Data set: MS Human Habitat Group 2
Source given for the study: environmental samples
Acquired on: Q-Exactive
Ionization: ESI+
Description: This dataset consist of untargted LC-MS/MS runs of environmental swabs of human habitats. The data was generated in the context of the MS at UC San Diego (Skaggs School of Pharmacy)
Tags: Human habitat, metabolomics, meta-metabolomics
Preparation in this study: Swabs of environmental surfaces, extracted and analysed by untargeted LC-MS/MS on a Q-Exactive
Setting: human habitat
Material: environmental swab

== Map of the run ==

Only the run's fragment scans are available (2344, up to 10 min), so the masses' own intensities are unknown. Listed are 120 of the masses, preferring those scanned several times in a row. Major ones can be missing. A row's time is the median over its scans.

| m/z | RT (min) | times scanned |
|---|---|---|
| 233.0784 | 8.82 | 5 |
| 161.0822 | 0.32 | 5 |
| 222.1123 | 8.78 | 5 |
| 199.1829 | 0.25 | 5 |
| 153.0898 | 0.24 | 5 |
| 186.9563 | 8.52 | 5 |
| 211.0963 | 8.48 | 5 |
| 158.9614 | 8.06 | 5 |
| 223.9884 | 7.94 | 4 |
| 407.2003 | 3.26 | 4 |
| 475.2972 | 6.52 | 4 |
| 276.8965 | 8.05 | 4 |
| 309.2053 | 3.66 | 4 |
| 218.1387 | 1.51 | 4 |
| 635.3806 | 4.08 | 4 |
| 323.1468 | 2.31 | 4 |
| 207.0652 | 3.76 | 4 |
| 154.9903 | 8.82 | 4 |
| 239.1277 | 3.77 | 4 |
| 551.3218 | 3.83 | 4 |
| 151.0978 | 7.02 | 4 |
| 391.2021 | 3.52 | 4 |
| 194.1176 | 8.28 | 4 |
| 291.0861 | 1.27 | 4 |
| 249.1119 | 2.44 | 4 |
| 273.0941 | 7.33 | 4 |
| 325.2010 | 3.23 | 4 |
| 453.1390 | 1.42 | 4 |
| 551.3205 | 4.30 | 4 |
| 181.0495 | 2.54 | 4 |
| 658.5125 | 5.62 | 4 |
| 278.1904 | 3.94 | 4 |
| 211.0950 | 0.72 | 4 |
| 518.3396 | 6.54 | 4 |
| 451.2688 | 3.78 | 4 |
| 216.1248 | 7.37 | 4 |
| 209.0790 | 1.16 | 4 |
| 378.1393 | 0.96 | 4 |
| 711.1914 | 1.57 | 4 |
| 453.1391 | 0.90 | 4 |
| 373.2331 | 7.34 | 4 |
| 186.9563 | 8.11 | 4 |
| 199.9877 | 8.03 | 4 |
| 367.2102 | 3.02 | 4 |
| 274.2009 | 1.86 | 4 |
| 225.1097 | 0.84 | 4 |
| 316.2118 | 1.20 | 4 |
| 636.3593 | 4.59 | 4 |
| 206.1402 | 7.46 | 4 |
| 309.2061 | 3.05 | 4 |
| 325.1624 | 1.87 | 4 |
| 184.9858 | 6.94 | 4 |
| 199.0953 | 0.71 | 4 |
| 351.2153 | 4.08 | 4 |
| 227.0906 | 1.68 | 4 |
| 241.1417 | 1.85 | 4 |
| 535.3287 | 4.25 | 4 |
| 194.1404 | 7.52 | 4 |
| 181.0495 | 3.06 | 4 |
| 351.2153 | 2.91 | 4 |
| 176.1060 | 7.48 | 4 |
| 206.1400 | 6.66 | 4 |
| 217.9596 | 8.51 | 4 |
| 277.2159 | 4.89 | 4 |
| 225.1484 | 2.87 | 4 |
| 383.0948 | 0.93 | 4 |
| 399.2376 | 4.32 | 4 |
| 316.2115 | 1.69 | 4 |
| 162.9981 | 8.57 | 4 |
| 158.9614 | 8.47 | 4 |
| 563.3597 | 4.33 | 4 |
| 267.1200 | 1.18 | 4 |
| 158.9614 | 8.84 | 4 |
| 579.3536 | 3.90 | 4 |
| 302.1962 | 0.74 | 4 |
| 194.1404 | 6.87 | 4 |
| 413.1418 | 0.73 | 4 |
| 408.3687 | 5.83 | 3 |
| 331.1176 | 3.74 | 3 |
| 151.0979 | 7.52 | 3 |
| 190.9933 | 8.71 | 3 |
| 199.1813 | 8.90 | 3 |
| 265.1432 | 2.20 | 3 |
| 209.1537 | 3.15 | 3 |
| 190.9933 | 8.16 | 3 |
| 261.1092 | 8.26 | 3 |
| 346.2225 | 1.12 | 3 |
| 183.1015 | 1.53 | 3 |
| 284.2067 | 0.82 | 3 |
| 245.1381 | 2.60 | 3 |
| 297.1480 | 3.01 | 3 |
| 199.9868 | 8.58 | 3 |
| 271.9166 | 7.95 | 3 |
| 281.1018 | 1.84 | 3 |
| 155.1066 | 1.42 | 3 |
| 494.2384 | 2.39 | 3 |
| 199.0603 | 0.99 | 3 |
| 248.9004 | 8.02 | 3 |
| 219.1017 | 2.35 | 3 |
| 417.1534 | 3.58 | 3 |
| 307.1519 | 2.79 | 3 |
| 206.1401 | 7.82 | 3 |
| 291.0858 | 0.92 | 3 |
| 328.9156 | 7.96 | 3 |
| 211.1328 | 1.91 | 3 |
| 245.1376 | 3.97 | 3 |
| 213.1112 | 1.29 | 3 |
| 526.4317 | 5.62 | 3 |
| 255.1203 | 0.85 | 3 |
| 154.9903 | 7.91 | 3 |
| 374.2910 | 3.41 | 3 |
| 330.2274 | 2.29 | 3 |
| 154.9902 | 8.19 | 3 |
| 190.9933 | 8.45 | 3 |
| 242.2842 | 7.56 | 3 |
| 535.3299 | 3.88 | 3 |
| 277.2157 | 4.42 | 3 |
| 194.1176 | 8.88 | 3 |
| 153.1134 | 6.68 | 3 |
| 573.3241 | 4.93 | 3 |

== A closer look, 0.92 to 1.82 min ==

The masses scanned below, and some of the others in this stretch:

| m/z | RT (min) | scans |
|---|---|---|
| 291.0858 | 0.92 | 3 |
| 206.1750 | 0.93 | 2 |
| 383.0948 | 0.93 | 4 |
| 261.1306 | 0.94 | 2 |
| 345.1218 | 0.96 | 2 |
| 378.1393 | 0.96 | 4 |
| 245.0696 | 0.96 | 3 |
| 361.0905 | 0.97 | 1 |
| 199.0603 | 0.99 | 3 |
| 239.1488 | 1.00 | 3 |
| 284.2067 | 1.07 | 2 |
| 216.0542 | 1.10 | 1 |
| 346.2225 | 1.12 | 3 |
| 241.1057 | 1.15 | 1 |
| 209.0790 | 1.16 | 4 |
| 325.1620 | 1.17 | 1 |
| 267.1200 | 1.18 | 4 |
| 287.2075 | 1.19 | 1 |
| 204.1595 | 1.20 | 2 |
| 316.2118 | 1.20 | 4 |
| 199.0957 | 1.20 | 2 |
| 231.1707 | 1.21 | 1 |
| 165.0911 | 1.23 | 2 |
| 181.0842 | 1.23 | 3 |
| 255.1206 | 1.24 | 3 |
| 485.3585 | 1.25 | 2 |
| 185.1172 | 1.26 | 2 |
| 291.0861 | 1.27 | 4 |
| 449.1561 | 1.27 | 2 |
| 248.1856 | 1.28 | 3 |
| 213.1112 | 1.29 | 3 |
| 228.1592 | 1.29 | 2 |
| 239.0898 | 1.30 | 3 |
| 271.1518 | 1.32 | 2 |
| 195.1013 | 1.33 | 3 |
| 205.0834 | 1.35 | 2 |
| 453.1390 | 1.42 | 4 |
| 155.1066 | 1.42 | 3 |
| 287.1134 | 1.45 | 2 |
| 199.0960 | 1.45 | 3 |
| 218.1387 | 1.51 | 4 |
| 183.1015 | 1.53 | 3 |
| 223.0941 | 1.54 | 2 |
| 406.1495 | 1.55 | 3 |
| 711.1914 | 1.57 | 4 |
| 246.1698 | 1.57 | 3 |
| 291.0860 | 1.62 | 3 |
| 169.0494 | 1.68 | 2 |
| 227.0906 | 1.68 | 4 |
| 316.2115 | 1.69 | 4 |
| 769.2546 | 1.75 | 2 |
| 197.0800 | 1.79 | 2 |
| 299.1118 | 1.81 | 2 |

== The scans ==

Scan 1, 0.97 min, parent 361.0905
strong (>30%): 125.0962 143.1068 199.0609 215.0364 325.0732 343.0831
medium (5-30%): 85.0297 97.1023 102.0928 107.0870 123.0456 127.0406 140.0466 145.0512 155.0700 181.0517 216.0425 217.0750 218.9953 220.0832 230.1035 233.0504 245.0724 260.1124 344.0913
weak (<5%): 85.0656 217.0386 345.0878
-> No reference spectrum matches. No confident formula. Small ions: 145.0512 C7H5N4+, 143.1068 C8H15O2+.

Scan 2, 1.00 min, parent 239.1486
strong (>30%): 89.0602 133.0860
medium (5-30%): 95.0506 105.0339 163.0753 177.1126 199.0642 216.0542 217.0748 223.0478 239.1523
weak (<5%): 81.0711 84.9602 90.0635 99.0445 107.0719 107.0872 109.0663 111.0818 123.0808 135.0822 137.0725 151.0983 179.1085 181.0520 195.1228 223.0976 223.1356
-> Tentatively pentaethylene glycol, OCCOCCOCCOCCOCCO or a related isomer (C10H22O6, [M+H]+). (p = 0.58).
Chance of each structure for C10H22O6 [M+H]+: pentaethylene glycol, OCCOCCOCCOCCOCCO: 43%; other: 57%
Annotated peaks: 195.1228 C8H19O5+ (C2H4O lost); 177.1126 C8H17O4+ (C2H6O2 lost); 105.0339 C7H5O+; 99.0445 C5H7O2+; 89.0602 C4H9O2+

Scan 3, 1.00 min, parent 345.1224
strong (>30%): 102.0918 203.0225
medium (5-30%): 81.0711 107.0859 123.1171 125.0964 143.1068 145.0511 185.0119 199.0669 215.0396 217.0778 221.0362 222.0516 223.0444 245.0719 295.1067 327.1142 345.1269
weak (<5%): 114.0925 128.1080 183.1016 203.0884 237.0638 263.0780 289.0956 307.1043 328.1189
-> Probably not a sample metabolite as such: calcium adduct ion, CaC11H28NO6Cl+. (p = 0.50)

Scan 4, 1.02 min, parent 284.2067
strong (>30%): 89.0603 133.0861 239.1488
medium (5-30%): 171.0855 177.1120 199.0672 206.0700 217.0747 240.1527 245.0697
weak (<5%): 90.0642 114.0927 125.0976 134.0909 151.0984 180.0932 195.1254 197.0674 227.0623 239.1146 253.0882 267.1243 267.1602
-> C12H30NO6+; most likely C12H26O6 as [M+NH4]+. No structure assigned. A better scan would help confirm this. (p = 0.71).
Annotated peaks: 239.1488 C10H23O6+ (C2H7N lost); 89.0603 C4H9O2+

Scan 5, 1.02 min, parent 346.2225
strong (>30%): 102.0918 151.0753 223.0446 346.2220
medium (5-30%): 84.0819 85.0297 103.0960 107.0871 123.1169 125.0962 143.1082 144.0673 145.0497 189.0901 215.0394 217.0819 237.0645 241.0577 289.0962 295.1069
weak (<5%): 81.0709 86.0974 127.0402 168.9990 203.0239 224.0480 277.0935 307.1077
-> C17H32NO6+; most likely C17H31NO6 as [M+H]+. No structure assigned. A better scan would help confirm this. (p = 0.90).
Chance of each structure for C17H31NO6 [M+H]+: CC1(C)CC(OC(=O)CCC(=O)OCCO)CC(C)(C)N1CCO (in silico): 14%; CC1(C)CC(OCCOC(=O)CCC(=O)O)CC(C)(C)N1CCO (in silico): 5%; other: 81%
Annotated peaks: 346.2220 C17H32NO6+ (precursor); 151.0753 C9H11O2+; 145.0497 C6H9O4+; 123.1169 C9H15+; 102.0918 C5H12NO+

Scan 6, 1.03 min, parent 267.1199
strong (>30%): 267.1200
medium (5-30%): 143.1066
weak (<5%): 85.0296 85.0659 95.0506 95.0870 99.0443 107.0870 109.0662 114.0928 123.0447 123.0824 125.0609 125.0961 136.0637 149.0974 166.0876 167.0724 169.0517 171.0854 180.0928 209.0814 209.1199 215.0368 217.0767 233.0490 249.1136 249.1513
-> Best ion formula, uncertain: C12H20NaO5+. A better scan would help confirm this.

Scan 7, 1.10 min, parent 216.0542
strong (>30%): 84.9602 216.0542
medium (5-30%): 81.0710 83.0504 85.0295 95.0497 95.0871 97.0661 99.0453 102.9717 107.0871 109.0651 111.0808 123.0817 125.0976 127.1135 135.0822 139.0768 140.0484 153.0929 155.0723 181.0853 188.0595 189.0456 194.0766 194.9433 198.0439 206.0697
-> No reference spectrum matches. No confident formula. Neutral losses: H2O to 198.0439, CO to 188.0595. Small ions: 111.0808 C7H11O+, 109.0651 C7H9O+, 95.0497 C6H7O+.

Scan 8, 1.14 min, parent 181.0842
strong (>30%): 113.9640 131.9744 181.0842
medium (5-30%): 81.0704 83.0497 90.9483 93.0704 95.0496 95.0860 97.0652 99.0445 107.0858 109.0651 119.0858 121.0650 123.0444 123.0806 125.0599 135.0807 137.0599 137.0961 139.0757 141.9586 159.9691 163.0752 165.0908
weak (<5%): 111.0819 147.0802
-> Best ion formula, uncertain: C8H14NaO3+. This ion alone may not settle the call.

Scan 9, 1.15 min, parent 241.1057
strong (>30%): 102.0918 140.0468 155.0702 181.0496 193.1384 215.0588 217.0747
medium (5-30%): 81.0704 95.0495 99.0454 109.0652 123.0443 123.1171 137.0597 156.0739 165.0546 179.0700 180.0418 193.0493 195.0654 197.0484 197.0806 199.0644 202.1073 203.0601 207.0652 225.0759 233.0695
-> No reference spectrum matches. No confident formula. Small ions: 155.0702 C8H11O3+, 123.1171 C9H15+, 123.0443 C7H7O2+, 109.0652 C7H9O+, 102.0918 C5H12NO+, 95.0495 C6H7O+, 81.0704 C6H9+.

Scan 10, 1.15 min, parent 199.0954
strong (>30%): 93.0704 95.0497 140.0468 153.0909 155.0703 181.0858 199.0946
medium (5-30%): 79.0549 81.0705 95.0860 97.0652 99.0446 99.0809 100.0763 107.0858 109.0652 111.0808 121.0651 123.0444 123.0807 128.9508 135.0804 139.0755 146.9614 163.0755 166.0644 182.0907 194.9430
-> C10H15O4+; most likely C10H14O4 as [M+H]+. No structure assigned. A better scan would help confirm this. (p = 0.84).
Annotated peaks: 199.0946 C10H15O4+ (precursor); 181.0858 C10H13O3+ (H2O lost); 163.0755 C10H11O2+ (2 H2O lost); 155.0703 C8H11O3+ (C2H4O lost); 153.0909 C9H13O2+ (CH2O2 lost); 140.0468 C7H8O3+•; 139.0755 C8H11O2+ (C2H4O2 lost); 123.0444 C7H7O2+ (C3H8O2 lost); 121.0651 C8H9O+ (C2H6O3 lost); 111.0808 C7H11O+ (C3H4O3 lost); 109.0652 C7H9O+ (C3H6O3 lost); 107.0858 C8H11+ (C2H4O4 lost); 99.0809 C6H11O+; 99.0446 C5H7O2+; 97.0652 C6H9O+; 95.0860 C7H11+; 95.0497 C6H7O+; 93.0704 C7H9+; 81.0705 C6H9+; 79.0549 C6H7+

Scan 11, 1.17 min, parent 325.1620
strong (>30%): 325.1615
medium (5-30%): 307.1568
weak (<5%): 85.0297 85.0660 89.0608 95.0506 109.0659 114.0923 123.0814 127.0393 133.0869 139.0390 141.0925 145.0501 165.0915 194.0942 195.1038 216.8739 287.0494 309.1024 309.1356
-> Best ion formula, uncertain: C15H26NaO6+. This spectrum alone may not be enough to confirm it.

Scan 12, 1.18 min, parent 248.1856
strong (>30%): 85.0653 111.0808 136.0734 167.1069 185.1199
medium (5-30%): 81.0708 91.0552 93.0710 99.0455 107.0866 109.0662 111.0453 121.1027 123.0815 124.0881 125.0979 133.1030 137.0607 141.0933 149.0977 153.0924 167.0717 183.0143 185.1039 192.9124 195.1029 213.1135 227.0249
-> Best ion formula, uncertain: C12H26NO4+. (p = 0.56).
Annotated peaks: 167.1069 C10H15O2+; 111.0808 C7H11O+; 107.0866 C8H11+; 91.0552 C7H7+; 85.0653 C5H9O+; 81.0708 C6H9+

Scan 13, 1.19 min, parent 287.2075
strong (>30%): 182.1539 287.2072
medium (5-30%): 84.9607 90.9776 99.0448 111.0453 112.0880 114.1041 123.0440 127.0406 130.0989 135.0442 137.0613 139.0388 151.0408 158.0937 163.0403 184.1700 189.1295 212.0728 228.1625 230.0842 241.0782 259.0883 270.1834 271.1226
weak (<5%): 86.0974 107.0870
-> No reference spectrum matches. No confident formula.

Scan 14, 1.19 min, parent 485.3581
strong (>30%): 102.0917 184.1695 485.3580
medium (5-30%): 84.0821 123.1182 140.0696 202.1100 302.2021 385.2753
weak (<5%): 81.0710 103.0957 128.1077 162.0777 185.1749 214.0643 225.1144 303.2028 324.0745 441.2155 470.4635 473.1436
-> Likely CC1(C)CC(OC(=O)CCC(=O)OC2CC(C)(C)N(CCO)C(C)(C)C2)CC(C)(C)N1CCO (C26H48N2O6, [M+H]+). (p = 0.70).
Chance of each structure for C26H48N2O6 [M+H]+: CC1(C)CC(OC(=O)CCC(=O)OC2CC(C)(C)N(CCO)C(C)(C)C2)CC(C)(C)N1CCO: 70%; CCON1C(C)(C)CC(OC(=O)CCC(=O)OC2CC(C)(C)N(OCC)C(C)(C)C2)CC1(C)C: 4%; other: 26%
Annotated peaks: 485.3580 C26H49N2O6+ (precursor); 385.2753 C25H37O3+; 184.1695 C11H22NO+; 128.1077 C7H14NO+; 102.0917 C5H12NO+

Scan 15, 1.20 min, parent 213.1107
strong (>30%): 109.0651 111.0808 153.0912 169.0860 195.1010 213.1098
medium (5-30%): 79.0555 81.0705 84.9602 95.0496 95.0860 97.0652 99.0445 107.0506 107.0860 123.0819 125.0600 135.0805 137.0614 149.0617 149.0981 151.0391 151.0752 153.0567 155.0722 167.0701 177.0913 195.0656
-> Best ion formula, uncertain: C9H18NaO4+. This spectrum alone may not be enough to confirm it.

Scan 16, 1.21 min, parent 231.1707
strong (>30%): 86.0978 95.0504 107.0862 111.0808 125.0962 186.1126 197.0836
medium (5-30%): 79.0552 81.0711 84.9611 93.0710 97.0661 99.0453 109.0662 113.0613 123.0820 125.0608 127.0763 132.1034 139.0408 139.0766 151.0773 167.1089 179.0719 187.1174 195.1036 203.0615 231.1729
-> Composition C11H23N2O3+; not identified further. A better scan would help confirm this.

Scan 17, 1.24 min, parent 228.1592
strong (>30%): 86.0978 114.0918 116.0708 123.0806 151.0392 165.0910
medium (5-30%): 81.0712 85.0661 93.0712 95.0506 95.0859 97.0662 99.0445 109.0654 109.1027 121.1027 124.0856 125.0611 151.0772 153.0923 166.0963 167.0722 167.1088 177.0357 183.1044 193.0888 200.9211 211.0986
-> C12H22NO3+; most likely C12H21NO3 as [M+H]+. No structure assigned. A better scan would help confirm this. (p = 0.70).
Annotated peaks: 165.0910 C10H13O2+; 116.0708 C5H10NO2+; 114.0918 C6H12NO+; 109.0654 C7H9O+; 99.0445 C5H7O2+; 95.0859 C7H11+

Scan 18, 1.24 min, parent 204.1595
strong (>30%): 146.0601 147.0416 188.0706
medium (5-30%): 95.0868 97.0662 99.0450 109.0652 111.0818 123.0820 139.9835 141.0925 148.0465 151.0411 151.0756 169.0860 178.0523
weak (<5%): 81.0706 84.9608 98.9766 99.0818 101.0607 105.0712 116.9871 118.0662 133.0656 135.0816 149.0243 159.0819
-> Best ion formula, uncertain: C10H22NO3+. This spectrum alone may not be enough to confirm it. Much of the strong signal is not assigned to this ion.

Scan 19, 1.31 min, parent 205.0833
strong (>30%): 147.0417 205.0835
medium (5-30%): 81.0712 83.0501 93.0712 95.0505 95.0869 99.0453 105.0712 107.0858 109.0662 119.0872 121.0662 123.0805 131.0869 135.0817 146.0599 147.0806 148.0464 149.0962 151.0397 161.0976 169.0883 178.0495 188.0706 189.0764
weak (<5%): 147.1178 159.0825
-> Best ion formula, uncertain: C10H14NaO3+. A better scan would help confirm this. (p = 0.88).
Annotated peaks: 205.0835 C10H14NaO3+ (precursor); 147.0806 C10H11O+; 147.0417 C7H8NaO2+ (C3H6O lost); 107.0858 C8H11+ (C2H3NaO3 lost); 83.0501 C5H7O+

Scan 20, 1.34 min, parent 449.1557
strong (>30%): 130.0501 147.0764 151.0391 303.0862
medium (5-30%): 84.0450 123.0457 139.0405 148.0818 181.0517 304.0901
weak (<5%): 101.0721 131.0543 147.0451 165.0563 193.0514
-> C21H25N2O9+; most likely C21H24N2O9 as [M+H]+. No structure assigned. (p = 0.88).
Chance of each structure for C21H24N2O9 [M+H]+: NC(=O)CCC(NCc1c(O)cc(O)c2c1OC(c1ccc(O)c(O)c1)C(O)C2)C(=O)O (in silico): 15%; other: 85%
Annotated peaks: 303.0862 C16H15O6+; 151.0391 C8H7O3+; 147.0764 C5H11N2O3+; 130.0501 C5H8NO3+; 84.0450 C4H6NO+

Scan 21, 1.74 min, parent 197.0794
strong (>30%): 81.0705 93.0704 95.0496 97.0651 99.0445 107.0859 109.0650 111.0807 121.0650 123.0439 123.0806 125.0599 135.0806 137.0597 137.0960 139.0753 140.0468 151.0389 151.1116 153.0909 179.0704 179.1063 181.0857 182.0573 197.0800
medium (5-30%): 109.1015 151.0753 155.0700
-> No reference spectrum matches. No confident formula. Neutral losses: C2H2O to 155.0700, CO2 to 153.0909, C2H6O to 151.0389, C2H4O2 to 137.0597. Small ions: 137.0960 C9H13O+, 125.0599 C7H9O2+, 123.0439 C7H7O2+, 121.0650 C8H9O+, 111.0807 C7H11O+, 109.1015 C8H13+, 109.0650 C7H9O+, 107.0859 C8H11+, 99.0445 C5H7O2+, 97.0651 C6H9O+, 95.0496 C6H7O+, 93.0704 C7H9+, 81.0705 C6H9+.

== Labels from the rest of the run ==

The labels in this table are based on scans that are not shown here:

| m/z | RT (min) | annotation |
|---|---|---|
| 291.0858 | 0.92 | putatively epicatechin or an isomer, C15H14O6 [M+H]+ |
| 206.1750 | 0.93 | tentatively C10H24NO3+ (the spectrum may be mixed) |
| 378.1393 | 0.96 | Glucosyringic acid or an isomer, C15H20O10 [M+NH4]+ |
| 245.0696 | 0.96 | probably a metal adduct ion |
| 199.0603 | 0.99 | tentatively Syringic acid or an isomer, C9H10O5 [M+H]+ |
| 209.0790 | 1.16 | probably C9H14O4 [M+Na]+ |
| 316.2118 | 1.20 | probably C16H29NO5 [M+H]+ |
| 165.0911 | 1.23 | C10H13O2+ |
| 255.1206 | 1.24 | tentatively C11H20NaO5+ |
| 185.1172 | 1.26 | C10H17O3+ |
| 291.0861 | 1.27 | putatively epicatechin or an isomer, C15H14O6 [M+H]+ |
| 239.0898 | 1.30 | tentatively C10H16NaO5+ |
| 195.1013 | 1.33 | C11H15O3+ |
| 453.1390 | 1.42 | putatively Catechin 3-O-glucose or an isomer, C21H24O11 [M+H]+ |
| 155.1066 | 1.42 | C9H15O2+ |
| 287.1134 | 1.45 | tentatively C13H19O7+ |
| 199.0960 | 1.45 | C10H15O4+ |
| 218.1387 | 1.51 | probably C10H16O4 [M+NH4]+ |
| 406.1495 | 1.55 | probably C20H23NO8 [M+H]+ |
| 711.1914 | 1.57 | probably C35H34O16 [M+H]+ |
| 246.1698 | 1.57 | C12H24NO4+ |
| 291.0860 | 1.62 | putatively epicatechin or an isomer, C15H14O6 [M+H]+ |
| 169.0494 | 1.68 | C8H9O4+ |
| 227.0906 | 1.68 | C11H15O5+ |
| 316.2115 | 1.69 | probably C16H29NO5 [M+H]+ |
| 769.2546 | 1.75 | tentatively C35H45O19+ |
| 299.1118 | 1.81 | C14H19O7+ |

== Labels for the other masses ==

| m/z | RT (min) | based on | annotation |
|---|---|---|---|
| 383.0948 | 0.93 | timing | probably [M+Na]+ of the molecule that gives 378.1393 (Glucosyringic acid or an isomer) |
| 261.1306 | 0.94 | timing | probably [M+Na]+ of the molecule that gives 239.1488 (tentatively pentaethylene glycol or an isomer), usually a lab contaminant |
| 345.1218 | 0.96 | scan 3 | probably a calcium adduct ion |
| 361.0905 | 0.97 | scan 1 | unknown |
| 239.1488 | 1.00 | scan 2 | tentatively pentaethylene glycol or an isomer, C10H22O6 [M+H]+, usually a lab contaminant |
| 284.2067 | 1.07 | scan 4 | probably C12H26O6 [M+NH4]+ |
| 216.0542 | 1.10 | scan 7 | unknown |
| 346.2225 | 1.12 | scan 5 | probably C17H31NO6 [M+H]+ |
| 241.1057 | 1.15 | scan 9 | unknown |
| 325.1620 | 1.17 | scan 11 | tentatively C15H26NaO6+ |
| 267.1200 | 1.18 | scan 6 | tentatively C12H20NaO5+ |
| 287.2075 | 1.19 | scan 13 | unknown |
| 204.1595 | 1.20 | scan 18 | tentatively C10H22NO3+ (the spectrum may be mixed) |
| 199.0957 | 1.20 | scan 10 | probably C10H14O4 [M+H]+ |
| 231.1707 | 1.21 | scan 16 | probably C11H23N2O3+ |
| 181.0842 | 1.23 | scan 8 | tentatively C8H14NaO3+ |
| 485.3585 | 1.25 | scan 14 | likely CC1(C)CC(OC(=O)CCC(=O)OC2CC(C)(C)N(CCO)C(C)(C)C2)CC(C)(C)N1CCO, C26H48N2O6 [M+H]+, usually a lab contaminant |
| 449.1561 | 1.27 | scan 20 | probably C21H24N2O9 [M+H]+ |
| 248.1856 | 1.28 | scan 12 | tentatively C12H26NO4+ |
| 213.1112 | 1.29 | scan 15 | tentatively C9H18NaO4+ |
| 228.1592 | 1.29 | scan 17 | probably C12H21NO3 [M+H]+ |
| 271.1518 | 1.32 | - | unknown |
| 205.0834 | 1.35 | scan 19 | tentatively C10H14NaO3+ |
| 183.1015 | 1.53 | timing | probably [M+H-H2O]+ of the molecule that gives 218.1387 (C10H16O4) |
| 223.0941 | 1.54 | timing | probably [M+Na]+ of the molecule that gives 218.1387 (C10H16O4) |
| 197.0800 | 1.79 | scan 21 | unknown |

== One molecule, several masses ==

- At 0.96 min, 2 masses probably come from one molecule, Glucosyringic acid or an isomer (C15H20O10): 378.1393 [M+NH4]+ and 383.0948 [M+Na]+.
- At 1.00 min, 2 masses probably come from one molecule, tentatively pentaethylene glycol or an isomer (C10H22O6), usually a lab contaminant: 239.1488 [M+H]+ and 261.1306 [M+Na]+.
- At 1.51 min, 3 masses probably come from one molecule, C10H16O4: 218.1387 [M+NH4]+, 223.0941 [M+Na]+ and 183.1015 [M+H-H2O]+.